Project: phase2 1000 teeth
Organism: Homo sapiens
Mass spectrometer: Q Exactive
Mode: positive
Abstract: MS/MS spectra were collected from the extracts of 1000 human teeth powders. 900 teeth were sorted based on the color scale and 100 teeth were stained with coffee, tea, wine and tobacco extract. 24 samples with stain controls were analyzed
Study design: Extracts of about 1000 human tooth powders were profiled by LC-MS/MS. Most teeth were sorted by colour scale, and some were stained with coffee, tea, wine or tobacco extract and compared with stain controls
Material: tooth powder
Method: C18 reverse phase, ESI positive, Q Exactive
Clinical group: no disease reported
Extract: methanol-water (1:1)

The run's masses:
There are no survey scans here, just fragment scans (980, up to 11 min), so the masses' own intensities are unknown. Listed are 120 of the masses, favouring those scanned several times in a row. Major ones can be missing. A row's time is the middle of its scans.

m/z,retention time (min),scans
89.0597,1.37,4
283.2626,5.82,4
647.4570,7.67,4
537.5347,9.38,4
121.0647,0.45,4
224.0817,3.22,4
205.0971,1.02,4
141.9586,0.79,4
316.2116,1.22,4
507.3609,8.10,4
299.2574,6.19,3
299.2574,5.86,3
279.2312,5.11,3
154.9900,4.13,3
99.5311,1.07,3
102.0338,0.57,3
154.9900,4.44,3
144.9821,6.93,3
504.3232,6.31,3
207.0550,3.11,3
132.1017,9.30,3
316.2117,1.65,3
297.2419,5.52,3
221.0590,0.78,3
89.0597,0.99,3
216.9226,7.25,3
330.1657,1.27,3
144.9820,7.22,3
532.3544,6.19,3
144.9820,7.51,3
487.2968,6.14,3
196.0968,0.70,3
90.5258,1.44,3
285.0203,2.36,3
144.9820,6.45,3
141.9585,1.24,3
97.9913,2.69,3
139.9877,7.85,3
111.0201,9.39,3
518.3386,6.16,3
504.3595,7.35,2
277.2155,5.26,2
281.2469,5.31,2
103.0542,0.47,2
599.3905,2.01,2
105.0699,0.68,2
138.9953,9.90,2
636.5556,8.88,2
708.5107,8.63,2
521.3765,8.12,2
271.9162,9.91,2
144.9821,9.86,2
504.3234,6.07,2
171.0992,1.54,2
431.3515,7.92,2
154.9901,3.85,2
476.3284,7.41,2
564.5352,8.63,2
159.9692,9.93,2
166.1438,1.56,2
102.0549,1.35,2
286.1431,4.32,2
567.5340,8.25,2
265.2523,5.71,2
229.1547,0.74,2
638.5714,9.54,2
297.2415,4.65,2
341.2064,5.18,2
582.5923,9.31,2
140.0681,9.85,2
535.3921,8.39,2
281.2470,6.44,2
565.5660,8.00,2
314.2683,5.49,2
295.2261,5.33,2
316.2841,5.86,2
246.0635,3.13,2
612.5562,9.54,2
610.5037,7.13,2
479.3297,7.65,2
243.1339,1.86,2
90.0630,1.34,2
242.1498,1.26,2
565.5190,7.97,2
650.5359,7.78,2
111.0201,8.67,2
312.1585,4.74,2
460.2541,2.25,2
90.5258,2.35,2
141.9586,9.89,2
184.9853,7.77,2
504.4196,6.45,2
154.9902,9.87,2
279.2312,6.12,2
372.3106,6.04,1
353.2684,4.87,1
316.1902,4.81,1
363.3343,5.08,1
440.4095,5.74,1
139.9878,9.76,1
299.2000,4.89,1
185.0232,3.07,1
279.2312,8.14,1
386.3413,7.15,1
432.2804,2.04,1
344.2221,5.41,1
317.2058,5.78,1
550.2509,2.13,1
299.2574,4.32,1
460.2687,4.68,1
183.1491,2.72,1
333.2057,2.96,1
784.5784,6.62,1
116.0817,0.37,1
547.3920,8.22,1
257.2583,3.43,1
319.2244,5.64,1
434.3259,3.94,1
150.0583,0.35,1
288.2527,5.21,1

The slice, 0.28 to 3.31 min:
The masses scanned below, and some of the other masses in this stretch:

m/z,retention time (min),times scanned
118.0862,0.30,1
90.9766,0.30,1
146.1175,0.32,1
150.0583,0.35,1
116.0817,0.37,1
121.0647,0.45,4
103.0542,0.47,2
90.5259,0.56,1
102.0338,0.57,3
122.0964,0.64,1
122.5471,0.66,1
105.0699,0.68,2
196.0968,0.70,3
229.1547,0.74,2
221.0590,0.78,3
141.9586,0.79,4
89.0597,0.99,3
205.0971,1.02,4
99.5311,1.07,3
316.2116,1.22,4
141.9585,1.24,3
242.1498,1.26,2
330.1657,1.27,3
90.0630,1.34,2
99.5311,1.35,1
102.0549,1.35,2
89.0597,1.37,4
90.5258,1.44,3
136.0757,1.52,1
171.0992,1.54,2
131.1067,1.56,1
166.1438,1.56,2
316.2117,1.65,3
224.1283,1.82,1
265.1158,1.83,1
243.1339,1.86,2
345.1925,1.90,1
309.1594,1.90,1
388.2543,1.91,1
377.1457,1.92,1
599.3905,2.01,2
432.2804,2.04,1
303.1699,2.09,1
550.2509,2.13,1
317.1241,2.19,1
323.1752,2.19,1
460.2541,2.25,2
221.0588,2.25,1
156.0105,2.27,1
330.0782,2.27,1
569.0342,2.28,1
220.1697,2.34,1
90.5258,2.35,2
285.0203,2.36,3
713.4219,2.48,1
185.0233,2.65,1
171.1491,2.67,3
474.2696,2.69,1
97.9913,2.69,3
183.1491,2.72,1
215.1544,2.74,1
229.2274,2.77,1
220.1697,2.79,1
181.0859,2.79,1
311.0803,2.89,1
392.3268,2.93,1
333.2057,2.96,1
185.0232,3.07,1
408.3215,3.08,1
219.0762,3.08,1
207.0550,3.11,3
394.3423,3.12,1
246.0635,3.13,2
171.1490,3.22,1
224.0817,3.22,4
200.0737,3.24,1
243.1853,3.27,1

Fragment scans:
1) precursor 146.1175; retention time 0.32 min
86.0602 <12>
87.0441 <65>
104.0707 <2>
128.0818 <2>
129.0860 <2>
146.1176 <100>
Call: Ion formula C7H16NO2+; adduct and structure open.
Peak assignments: 146.1176 = precursor; 87.0441 = C4H7O2+ loss of C3H9N; 86.0602 = C4H8NO+ loss of C3H8O

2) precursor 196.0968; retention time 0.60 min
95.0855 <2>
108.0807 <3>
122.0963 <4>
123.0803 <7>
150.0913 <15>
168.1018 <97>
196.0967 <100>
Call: Likely formula C10H13NO3 ([M+H]+, ion C10H14NO3+).
Peak assignments: 196.0967 = precursor; 168.1018 = C9H14NO2+ loss of CO; 150.0913 = C9H12NO+ loss of CH2O2; 123.0803 = C8H11O+ loss of C2H3NO2

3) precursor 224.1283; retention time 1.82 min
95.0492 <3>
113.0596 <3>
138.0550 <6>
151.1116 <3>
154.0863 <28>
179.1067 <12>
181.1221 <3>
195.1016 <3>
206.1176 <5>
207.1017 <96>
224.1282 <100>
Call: Ion formula C12H18NO3+; adduct and structure open.
Peak assignments: 224.1282 = precursor; 207.1017 = C12H15O3+ loss of NH3; 206.1176 = C12H16NO2+ loss of H2O; 179.1067 = C11H15O2+ loss of CH3NO; 154.0863 = C8H12NO2+ loss of C4H6O; 138.0550 = C7H8NO2+ loss of C5H10O

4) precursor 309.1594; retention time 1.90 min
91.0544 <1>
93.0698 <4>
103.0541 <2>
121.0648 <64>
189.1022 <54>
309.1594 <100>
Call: Likely formula C19H20N2O2 ([M+H]+, ion C19H21N2O2+).
Peak assignments: 309.1594 = precursor; 189.1022 = C11H13N2O+ loss of C8H8O; 121.0648 = C8H9O+ loss of C11H12N2O; 93.0698 = C7H9+

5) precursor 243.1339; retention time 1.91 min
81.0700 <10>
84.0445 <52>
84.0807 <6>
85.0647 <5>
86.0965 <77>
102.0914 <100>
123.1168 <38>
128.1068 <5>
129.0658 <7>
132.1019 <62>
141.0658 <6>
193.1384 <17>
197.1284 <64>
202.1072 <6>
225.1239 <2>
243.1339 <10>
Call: Likely formula C11H18N2O4 ([M+H]+, ion C11H19N2O4+). Likely class: Carboxylic acids and derivatives.
Peak assignments: 243.1339 = precursor; 202.1072 = C9H16NO4+ loss of C2H3N; 197.1284 = C10H17N2O2+ loss of CH2O2; 141.0658 = C6H9N2O2+ loss of C5H10O2; 132.1019 = C6H14NO2+ loss of C5H5NO2; 129.0658 = C5H9N2O2+ loss of C6H10O2; 128.1068 = C7H14NO+ loss of C4H5NO3; 123.1168 = C9H15+ loss of C2H4N2O4; 102.0914 = C5H12NO+ loss of C6H7NO3; 86.0965 = C5H12N+ loss of C6H7NO4; 85.0647 = C5H9O+ loss of C6H10N2O3; 84.0807 = C5H10N+ loss of C6H9NO4; 84.0445 = C4H6NO+ loss of C7H13NO3; 81.0700 = C6H9+ loss of C5H10N2O4
Possible structures for C11H18N2O4 [M+H]+ (probability): CC(C)CC1NC(=O)C(CCC(=O)O)NC1=O, p=0.14; Pyroglutamylleucine, CC(C)CC(NC(=O)C1CCC(=O)N1)C(=O)O, p=0.06; 3-(5-butan-2-yl-3,6-dioxopiperazin-2-yl)propanoic acid, CCC(C)C1NC(=O)C(CCC(=O)O)NC1=O, p=0.04; PyroglutamylIsoleucine, CCC(C)C(NC(=O)C1CCC(=O)N1)C(=O)O, p=0.03; other, p=0.73

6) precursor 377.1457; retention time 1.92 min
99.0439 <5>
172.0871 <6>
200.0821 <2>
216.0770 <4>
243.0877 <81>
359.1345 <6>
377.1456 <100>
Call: Level 2: Riboflavin | C17H20N4O6 | [M+H]+ | C(O)(C(O)CO)C(O)Cn1c2nc(=O)[nH]c(=O)c-2nc2cc(C)c(C)cc21.
Peak assignments: 377.1456 = precursor; 359.1345 = C17H19N4O5+ loss of H2O; 243.0877 = C12H11N4O2+ loss of C5H10O4; 216.0770 = C11H10N3O2+ loss of C6H11NO4; 200.0821 = C11H10N3O+ loss of C6H11NO5; 172.0871 = C10H10N3+; 99.0439 = C5H7O2+

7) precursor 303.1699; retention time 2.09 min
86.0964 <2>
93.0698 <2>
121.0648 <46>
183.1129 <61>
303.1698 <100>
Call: Likely formula C17H22N2O3 ([M+H]+, ion C17H23N2O3+).
Peak assignments: 303.1698 = precursor; 183.1129 = C9H15N2O2+ loss of C8H8O; 121.0648 = C8H9O+ loss of C9H14N2O2

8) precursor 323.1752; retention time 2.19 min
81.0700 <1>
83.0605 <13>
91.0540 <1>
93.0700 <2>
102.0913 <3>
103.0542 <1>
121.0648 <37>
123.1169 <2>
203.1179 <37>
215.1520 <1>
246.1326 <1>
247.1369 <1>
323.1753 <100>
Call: Ion formula C20H23N2O2+; adduct and structure open.
Peak assignments: 323.1753 = precursor; 203.1179 = C12H15N2O+ loss of C8H8O; 123.1169 = C9H15+; 121.0648 = C8H9O+; 102.0913 = C5H12NO+; 93.0700 = C7H9+; 83.0605 = C4H7N2+
Possible structures for C20H23N2O2 [M]+ (probability): Cc1n(CCc2ccc(O)cc2)cc[n+]1CCc1ccc(O)cc1 (in silico), p=0.13; other, p=0.87

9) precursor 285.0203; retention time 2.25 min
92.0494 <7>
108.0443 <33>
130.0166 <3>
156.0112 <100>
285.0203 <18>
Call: Neutral formula C10H9ClN4O2S ([M+H]+); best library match Sulfachloropyridazine, SMILES Nc1ccc(S(=O)(=O)Nc2ccc(Cl)nn2)cc1.
Peak assignments: 285.0203 = precursor; 156.0112 = C6H6NO2S+ loss of C4H4ClN3; 130.0166 = C4H5ClN3+ loss of C6H5NO2S; 108.0443 = C6H6NO+ loss of C4H4ClN3OS; 92.0494 = C6H6N+ loss of C4H4ClN3O2S

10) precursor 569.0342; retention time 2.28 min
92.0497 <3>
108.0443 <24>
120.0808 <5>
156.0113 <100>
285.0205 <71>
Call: Appears at about the same time as scan 9, and together they fit one molecule, C10H9ClN4O2S, as [M+H]+ there and [2M+H]+ here. The ion is then C20H19Cl2N8O4S2+.
Peak assignments: 120.0808 = C8H10N+; 108.0443 = C6H6NO+

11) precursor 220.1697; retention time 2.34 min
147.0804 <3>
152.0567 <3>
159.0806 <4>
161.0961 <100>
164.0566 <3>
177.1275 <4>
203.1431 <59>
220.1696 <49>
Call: Ion formula C14H22NO+; adduct and structure open.
Peak assignments: 220.1696 = precursor; 203.1431 = C14H19O+ loss of NH3; 161.0961 = C11H13O+ loss of C3H9N

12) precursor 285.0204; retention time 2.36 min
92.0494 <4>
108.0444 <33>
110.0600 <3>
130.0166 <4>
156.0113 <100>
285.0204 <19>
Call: [M+H]+, C10H9ClN4O2S, n1nc(NS(=O)(=O)c2ccc(N)cc2)ccc1Cl, Sulfachloropyridazine [level 2].
Peak assignments: 285.0204 = precursor; 156.0113 = C6H6NO2S+ loss of C4H4ClN3; 130.0166 = C4H5ClN3+ loss of C6H5NO2S; 110.0600 = C6H8NO+ loss of C4H2ClN3OS; 108.0444 = C6H6NO+ loss of C4H4ClN3OS; 92.0494 = C6H6N+ loss of C4H4ClN3O2S

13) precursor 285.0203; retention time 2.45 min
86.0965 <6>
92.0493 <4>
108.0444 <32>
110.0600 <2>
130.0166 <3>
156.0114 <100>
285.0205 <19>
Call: Neutral formula C10H9ClN4O2S ([M+H]+); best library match Sulfachloropyridazine, SMILES O=S(=O)(Nc1ccc(Cl)nn1)c1ccc(N)cc1.
Peak assignments: 285.0205 = precursor; 156.0114 = C6H6NO2S+ loss of C4H4ClN3; 130.0166 = C4H5ClN3+ loss of C6H5NO2S; 110.0600 = C6H8NO+ loss of C4H2ClN3OS; 108.0444 = C6H6NO+ loss of C4H4ClN3OS; 92.0493 = C6H6N+ loss of C4H4ClN3O2S

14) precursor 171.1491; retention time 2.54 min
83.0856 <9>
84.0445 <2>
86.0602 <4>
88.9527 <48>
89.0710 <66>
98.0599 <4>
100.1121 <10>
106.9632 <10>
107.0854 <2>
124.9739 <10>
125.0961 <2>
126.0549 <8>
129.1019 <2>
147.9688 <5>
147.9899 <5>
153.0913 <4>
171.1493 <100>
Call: Likely formula C9H18N2O ([M+H]+, ion C9H19N2O+).
Peak assignments: 171.1493 = precursor; 100.1121 = C6H14N+ loss of C3H5NO; 98.0599 = C5H8NO+ loss of C4H11N; 89.0710 = C3H9N2O+ loss of C6H10; 86.0602 = C4H8NO+ loss of C5H11N; 83.0856 = C6H11+ loss of C3H8N2O
Possible structures for C9H18N2O [M+H]+ (probability): 2-amino-N-cyclohexylpropanamide, CC(N)C(=O)NC1CCCCC1, p=0.14; 1-Cyclohexyl-3-ethylurea, CCNC(=O)NC1CCCCC1, p=0.06; other, p=0.80

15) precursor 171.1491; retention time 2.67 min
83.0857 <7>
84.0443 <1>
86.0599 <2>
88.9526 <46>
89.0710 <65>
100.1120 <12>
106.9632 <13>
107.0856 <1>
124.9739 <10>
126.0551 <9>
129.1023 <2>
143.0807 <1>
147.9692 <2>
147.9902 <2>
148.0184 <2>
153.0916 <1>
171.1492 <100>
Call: Likely formula C9H18N2O ([M+H]+, ion C9H19N2O+).
Peak assignments: 171.1492 = precursor; 100.1120 = C6H14N+ loss of C3H5NO; 89.0710 = C3H9N2O+ loss of C6H10; 83.0857 = C6H11+ loss of C3H8N2O
Possible structures for C9H18N2O [M+H]+ (probability): 2-amino-N-cyclohexylpropanamide, CC(N)C(=O)NC1CCCCC1, p=0.14; 1-Cyclohexyl-3-ethylurea, CCNC(=O)NC1CCCCC1, p=0.06; other, p=0.80

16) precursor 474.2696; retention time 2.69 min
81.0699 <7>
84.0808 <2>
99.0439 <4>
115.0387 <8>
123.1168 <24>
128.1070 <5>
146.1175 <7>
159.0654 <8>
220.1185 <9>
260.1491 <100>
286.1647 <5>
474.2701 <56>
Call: Likely formula C23H39NO9 ([M+H]+, ion C23H40NO9+).
Peak assignments: 474.2701 = precursor; 286.1647 = C14H24NO5+ loss of C9H16O4; 260.1491 = C12H22NO5+; 220.1185 = C9H18NO5+; 159.0654 = C7H11O4+; 146.1175 = C7H16NO2+; 128.1070 = C7H14NO+; 123.1168 = C9H15+; 115.0387 = C5H7O3+; 81.0699 = C6H9+
Possible structures for C23H39NO9 [M+H]+ (probability): COC(=O)CCC(=O)OCCOCCN1C(C)(C)CC(OC(=O)CCC(=O)OC)CC1(C)C (in silico), p=0.22; other, p=0.78

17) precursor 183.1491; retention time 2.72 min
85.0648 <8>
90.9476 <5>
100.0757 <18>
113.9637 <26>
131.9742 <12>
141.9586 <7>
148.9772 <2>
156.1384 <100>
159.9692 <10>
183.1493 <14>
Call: Likely formula C10H18N2O ([M+H]+, ion C10H19N2O+).
Peak assignments: 183.1493 = precursor; 156.1384 = C9H18NO+ loss of HCN; 100.0757 = C5H10NO+ loss of C5H9N; 85.0648 = C5H9O+ loss of C5H10N2

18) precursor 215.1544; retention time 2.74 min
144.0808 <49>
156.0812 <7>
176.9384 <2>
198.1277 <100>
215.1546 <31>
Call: Likely formula C14H18N2 ([M+H]+, ion C14H19N2+).
Peak assignments: 215.1546 = precursor; 198.1277 = C14H16N+ loss of NH3; 156.0812 = C11H10N+ loss of C3H9N; 144.0808 = C10H10N+ loss of C4H9N
Possible structures for C14H18N2 [M+H]+ (probability): 8,16-diazatetracyclo[7.4.3.01,9.02,7]hexadeca-2,4,6-triene, c1ccc2c(c1)NC13CCCCC21CCN3, p=0.04; 1-propan-2-yl-2,3,4,9-tetrahydro-1H-pyrido[3,4-b]indole, CC(C)C1NCCc2c1[nH]c1ccccc21, p=0.03; CCCC1NCCc2c1[nH]c1ccccc21, p=0.03; other, p=0.90

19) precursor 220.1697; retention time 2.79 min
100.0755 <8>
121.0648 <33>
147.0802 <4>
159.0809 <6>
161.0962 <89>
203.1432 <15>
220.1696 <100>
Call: Ion formula C14H22NO+; adduct and structure open.
Peak assignments: 220.1696 = precursor; 203.1432 = C14H19O+ loss of NH3; 161.0962 = C11H13O+ loss of C3H9N; 147.0802 = C10H11O+ loss of C4H11N; 121.0648 = C8H9O+ loss of C6H13N; 100.0755 = C5H10NO+ loss of C9H12

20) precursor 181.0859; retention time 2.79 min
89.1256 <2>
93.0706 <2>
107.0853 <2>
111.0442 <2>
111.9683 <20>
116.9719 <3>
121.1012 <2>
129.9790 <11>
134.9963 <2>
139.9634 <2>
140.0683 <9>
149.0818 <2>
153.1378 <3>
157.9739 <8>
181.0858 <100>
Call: Ion formula C10H13O3+; adduct and structure open. This scan alone may not settle the call.

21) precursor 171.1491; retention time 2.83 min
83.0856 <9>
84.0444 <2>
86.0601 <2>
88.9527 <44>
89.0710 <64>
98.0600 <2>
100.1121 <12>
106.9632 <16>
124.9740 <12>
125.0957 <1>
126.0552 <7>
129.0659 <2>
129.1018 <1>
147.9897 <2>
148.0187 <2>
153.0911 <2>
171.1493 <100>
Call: Likely formula C9H18N2O ([M+H]+, ion C9H19N2O+).
Peak assignments: 171.1493 = precursor; 100.1121 = C6H14N+ loss of C3H5NO; 89.0710 = C3H9N2O+ loss of C6H10; 83.0856 = C6H11+ loss of C3H8N2O
Possible structures for C9H18N2O [M+H]+ (probability): 2-amino-N-cyclohexylpropanamide, CC(N)C(=O)NC1CCCCC1, p=0.14; 1-Cyclohexyl-3-ethylurea, CCNC(=O)NC1CCCCC1, p=0.06; other, p=0.80

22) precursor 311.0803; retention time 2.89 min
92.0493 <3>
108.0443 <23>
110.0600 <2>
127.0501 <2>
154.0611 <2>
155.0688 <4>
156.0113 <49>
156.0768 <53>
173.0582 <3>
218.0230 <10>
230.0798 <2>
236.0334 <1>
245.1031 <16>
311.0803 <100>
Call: Level 2: Sulfadimethoxine | C12H14N4O4S | [M+H]+ | O(C)c1nc(NS(=O)(=O)c2ccc(N)cc2)cc(OC)n1 Stereochemistry is not determined.
Peak assignments: 311.0803 = precursor; 245.1031 = C12H13N4O2+ loss of H2O2S; 218.0230 = C6H8N3O4S+ loss of C6H7N; 156.0768 = C6H10N3O2+ loss of C6H5NO2S; 156.0113 = C6H6NO2S+ loss of C6H9N3O2; 154.0611 = C6H8N3O2+ loss of C6H7NO2S; 127.0501 = C5H7N2O2+ loss of C7H8N2O2S; 110.0600 = C6H8NO+; 108.0443 = C6H6NO+; 92.0493 = C6H6N+

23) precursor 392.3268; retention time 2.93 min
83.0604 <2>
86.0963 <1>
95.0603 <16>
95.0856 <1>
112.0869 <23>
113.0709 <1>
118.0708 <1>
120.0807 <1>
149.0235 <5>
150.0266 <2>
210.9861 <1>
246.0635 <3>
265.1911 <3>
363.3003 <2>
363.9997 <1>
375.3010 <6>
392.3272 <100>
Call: Likely formula C23H41N3O2 ([M+H]+, ion C23H42N3O2+).
Peak assignments: 392.3272 = precursor; 375.3010 = C23H39N2O2+ loss of NH3; 363.3003 = C22H39N2O2+ loss of CH3N; 265.1911 = C15H25N2O2+ loss of C8H17N; 112.0869 = C5H10N3+; 95.0856 = C7H11+; 95.0603 = C5H7N2+; 83.0604 = C4H7N2+

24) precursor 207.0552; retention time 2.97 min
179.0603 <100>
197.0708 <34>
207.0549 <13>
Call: [M+H-H2O]+ of C13H8N2O2: phenazine-1-carboxylic acid, O=C(O)c1cccc2nc3ccccc3nc12.
Peak assignments: 207.0549 = precursor; 179.0603 = C12H7N2+ loss of CO
Possible structures for C13H8N2O2 [M+H-H2O]+ (probability): phenazine-1-carboxylic acid, O=C(O)c1cccc2nc3ccccc3nc12, p=0.96; other, p=0.04

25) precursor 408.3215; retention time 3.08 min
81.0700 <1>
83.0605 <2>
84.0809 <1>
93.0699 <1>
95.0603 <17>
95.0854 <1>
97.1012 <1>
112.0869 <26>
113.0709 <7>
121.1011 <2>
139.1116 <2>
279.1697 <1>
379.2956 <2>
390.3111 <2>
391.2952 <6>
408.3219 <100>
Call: Likely formula C23H41N3O3 ([M+H]+, ion C23H42N3O3+).
Peak assignments: 408.3219 = precursor; 391.2952 = C23H39N2O3+ loss of NH3; 390.3111 = C23H40N3O2+ loss of H2O; 379.2956 = C22H39N2O3+ loss of CH3N; 139.1116 = C9H15O+; 121.1011 = C9H13+; 113.0709 = C5H9N2O+; 112.0869 = C5H10N3+; 95.0603 = C5H7N2+; 83.0605 = C4H7N2+; 81.0700 = C6H9+
Possible structures for C23H41N3O3 [M+H]+ (probability): O=C(O)CCCCCCCCCCCCCCCCC(=O)NCCc1cnc[nH]1 (in silico), p=0.11; CCCCCCCCCCCCCCCCC(=O)NC(Cc1ncc[nH]1)C(=O)O, p=0.09; 2-(heptadecanoylamino)-3-(1H-imidazol-5-yl)propanoic acid, CCCCCCCCCCCCCCCCC(=O)NC(Cc1cnc[nH]1)C(=O)O (in silico), p=0.03; other, p=0.77

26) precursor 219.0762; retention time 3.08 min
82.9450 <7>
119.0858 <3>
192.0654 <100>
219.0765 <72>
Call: Likely formula C11H10N2O3 ([M+H]+, ion C11H11N2O3+).
Peak assignments: 219.0765 = precursor; 192.0654 = C10H10NO3+ loss of HCN
Possible structures for C11H10N2O3 [M+H]+ (probability): methyl 2-cyano-3,4-dihydro-2H-1,4-benzoxazine-6-carboxylate, COC(=O)c1ccc2c(c1)NCC(C#N)O2, p=0.12; other, p=0.88

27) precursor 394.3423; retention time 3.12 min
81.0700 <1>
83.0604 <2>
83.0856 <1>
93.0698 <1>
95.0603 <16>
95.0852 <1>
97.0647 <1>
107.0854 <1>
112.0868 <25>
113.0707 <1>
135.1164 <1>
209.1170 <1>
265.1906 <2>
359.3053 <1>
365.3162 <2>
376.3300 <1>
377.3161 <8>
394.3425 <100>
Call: Likely formula C23H43N3O2 ([M+H]+, ion C23H44N3O2+).
Peak assignments: 394.3425 = precursor; 377.3161 = C23H41N2O2+ loss of NH3; 365.3162 = C22H41N2O2+ loss of CH3N; 265.1906 = C15H25N2O2+ loss of C8H19N; 113.0707 = C5H9N2O+; 112.0868 = C5H10N3+; 95.0603 = C5H7N2+; 83.0604 = C4H7N2+

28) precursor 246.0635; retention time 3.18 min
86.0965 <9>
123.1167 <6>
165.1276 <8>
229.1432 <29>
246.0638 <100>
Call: Ion formula C13H9N3NaO+; adduct and structure open. Another ion of the same compound would help confirm this.

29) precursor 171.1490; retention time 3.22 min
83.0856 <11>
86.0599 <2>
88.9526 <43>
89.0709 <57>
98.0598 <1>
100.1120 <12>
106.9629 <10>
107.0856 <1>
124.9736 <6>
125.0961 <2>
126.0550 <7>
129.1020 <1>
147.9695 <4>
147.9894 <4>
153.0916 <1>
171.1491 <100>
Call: Likely formula C9H18N2O ([M+H]+, ion C9H19N2O+).
Peak assignments: 171.1491 = precursor; 100.1120 = C6H14N+ loss of C3H5NO; 89.0709 = C3H9N2O+ loss of C6H10; 83.0856 = C6H11+ loss of C3H8N2O
Possible structures for C9H18N2O [M+H]+ (probability): 2-amino-N-cyclohexylpropanamide, CC(N)C(=O)NC1CCCCC1, p=0.14; 1-Cyclohexyl-3-ethylurea, CCNC(=O)NC1CCCCC1, p=0.06; other, p=0.80

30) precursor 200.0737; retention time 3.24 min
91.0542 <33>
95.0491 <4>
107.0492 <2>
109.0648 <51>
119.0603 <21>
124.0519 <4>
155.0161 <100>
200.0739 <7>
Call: Ion formula C9H14NO2S+; adduct and structure open. Likely class: Benzene and substituted derivatives.
Peak assignments: 200.0739 = precursor; 155.0161 = C7H7O2S+ loss of C2H7N; 109.0648 = C7H9O+ loss of C2H5NOS; 91.0542 = C7H7+ loss of C2H7NO2S

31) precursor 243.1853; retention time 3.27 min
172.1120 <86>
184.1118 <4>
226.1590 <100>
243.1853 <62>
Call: Likely formula C16H22N2 ([M+H]+, ion C16H23N2+).
Peak assignments: 243.1853 = precursor; 226.1590 = C16H20N+ loss of NH3; 184.1118 = C13H14N+ loss of C3H9N; 172.1120 = C12H14N+ loss of C4H9N

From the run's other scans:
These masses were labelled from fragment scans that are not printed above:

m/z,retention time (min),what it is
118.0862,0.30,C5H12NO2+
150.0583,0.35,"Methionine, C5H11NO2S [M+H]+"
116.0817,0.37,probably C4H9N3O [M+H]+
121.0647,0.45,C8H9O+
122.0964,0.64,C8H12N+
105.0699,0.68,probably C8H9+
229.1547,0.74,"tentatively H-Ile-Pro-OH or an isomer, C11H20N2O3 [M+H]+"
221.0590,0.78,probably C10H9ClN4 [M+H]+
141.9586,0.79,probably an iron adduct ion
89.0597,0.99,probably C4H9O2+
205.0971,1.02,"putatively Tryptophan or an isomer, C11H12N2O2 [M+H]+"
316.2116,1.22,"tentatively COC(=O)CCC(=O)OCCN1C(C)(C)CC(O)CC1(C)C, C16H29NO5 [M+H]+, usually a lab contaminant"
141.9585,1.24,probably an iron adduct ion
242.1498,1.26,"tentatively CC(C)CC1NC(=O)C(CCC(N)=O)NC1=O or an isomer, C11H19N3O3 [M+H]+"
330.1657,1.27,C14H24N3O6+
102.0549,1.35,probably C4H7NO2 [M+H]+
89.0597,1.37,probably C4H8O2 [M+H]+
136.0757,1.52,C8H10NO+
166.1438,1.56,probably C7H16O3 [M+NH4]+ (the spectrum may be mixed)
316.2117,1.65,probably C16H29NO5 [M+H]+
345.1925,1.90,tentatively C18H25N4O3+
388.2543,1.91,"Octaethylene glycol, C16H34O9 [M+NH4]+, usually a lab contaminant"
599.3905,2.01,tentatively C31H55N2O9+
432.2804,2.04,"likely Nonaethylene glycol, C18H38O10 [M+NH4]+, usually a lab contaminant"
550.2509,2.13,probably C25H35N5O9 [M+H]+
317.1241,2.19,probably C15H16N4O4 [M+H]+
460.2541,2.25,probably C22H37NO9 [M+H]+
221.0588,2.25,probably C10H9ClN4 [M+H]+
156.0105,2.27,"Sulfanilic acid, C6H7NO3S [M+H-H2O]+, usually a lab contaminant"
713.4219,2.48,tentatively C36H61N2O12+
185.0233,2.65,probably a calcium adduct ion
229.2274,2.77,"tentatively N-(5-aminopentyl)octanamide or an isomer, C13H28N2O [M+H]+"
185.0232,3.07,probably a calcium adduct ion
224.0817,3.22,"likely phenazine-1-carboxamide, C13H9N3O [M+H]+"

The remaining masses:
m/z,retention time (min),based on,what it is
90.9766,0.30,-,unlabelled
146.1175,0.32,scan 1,C7H16NO2+
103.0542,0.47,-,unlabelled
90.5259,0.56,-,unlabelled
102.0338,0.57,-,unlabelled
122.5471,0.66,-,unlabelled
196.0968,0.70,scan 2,probably C10H13NO3 [M+H]+
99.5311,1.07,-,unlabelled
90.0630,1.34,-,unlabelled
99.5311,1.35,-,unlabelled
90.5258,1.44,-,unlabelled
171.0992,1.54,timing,probably [M+Na]+ of the molecule that gives 166.1438 (C7H16O3)
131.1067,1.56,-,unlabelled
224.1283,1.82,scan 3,C12H18NO3+
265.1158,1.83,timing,probably [M+Na]+ of the molecule that gives 243.1339 (C11H18N2O4)
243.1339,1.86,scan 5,probably C11H18N2O4 [M+H]+
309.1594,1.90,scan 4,probably C19H20N2O2 [M+H]+
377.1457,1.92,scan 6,"putatively Riboflavin, C17H20N4O6 [M+H]+"
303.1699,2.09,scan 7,probably C17H22N2O3 [M+H]+
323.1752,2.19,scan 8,C20H23N2O2+
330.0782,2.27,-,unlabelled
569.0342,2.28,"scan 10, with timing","probably [2M+H]+ of the molecule that gives 285.0203 (putatively Sulfachloropyridazine), often an added standard"
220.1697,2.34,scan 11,C14H22NO+
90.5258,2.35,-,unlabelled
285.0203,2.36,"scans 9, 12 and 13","putatively Sulfachloropyridazine, C10H9ClN4O2S [M+H]+, often an added standard"
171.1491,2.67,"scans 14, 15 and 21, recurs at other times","probably C9H18N2O [M+H]+ (perhaps background, or a peak's tail)"
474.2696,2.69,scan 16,probably C23H39NO9 [M+H]+
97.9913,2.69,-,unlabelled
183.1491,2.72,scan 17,probably C10H18N2O [M+H]+
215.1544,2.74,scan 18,probably C14H18N2 [M+H]+
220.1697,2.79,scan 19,C14H22NO+
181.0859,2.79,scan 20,probably C10H13O3+
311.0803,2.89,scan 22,"putatively Sulfadimethoxine, C12H14N4O4S [M+H]+, often an added standard"
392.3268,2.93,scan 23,probably C23H41N3O2 [M+H]+
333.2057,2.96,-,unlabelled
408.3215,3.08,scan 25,probably C23H41N3O3 [M+H]+
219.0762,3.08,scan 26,probably C11H10N2O3 [M+H]+
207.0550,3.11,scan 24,"phenazine-1-carboxylic acid, C13H8N2O2 [M+H-H2O]+"
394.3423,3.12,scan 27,probably C23H43N3O2 [M+H]+
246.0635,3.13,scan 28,probably C13H9N3NaO+
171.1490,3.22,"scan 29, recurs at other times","probably C9H18N2O [M+H]+ (perhaps background, or a peak's tail)"
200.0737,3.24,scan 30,C9H14NO2S+
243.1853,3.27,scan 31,probably C16H22N2 [M+H]+

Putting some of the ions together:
- At 1.56 min, 2 masses probably come from one molecule, C7H16O3: 166.1438 [M+NH4]+ and 171.0992 [M+Na]+.
- At 1.86 min, 2 masses probably come from one molecule, C11H18N2O4: 243.1339 [M+H]+ and 265.1158 [M+Na]+.
- At 2.36 min, 2 masses probably come from one molecule, putatively Sulfachloropyridazine (C10H9ClN4O2S), often an added standard: 285.0203 [M+H]+ and 569.0342 [2M+H]+.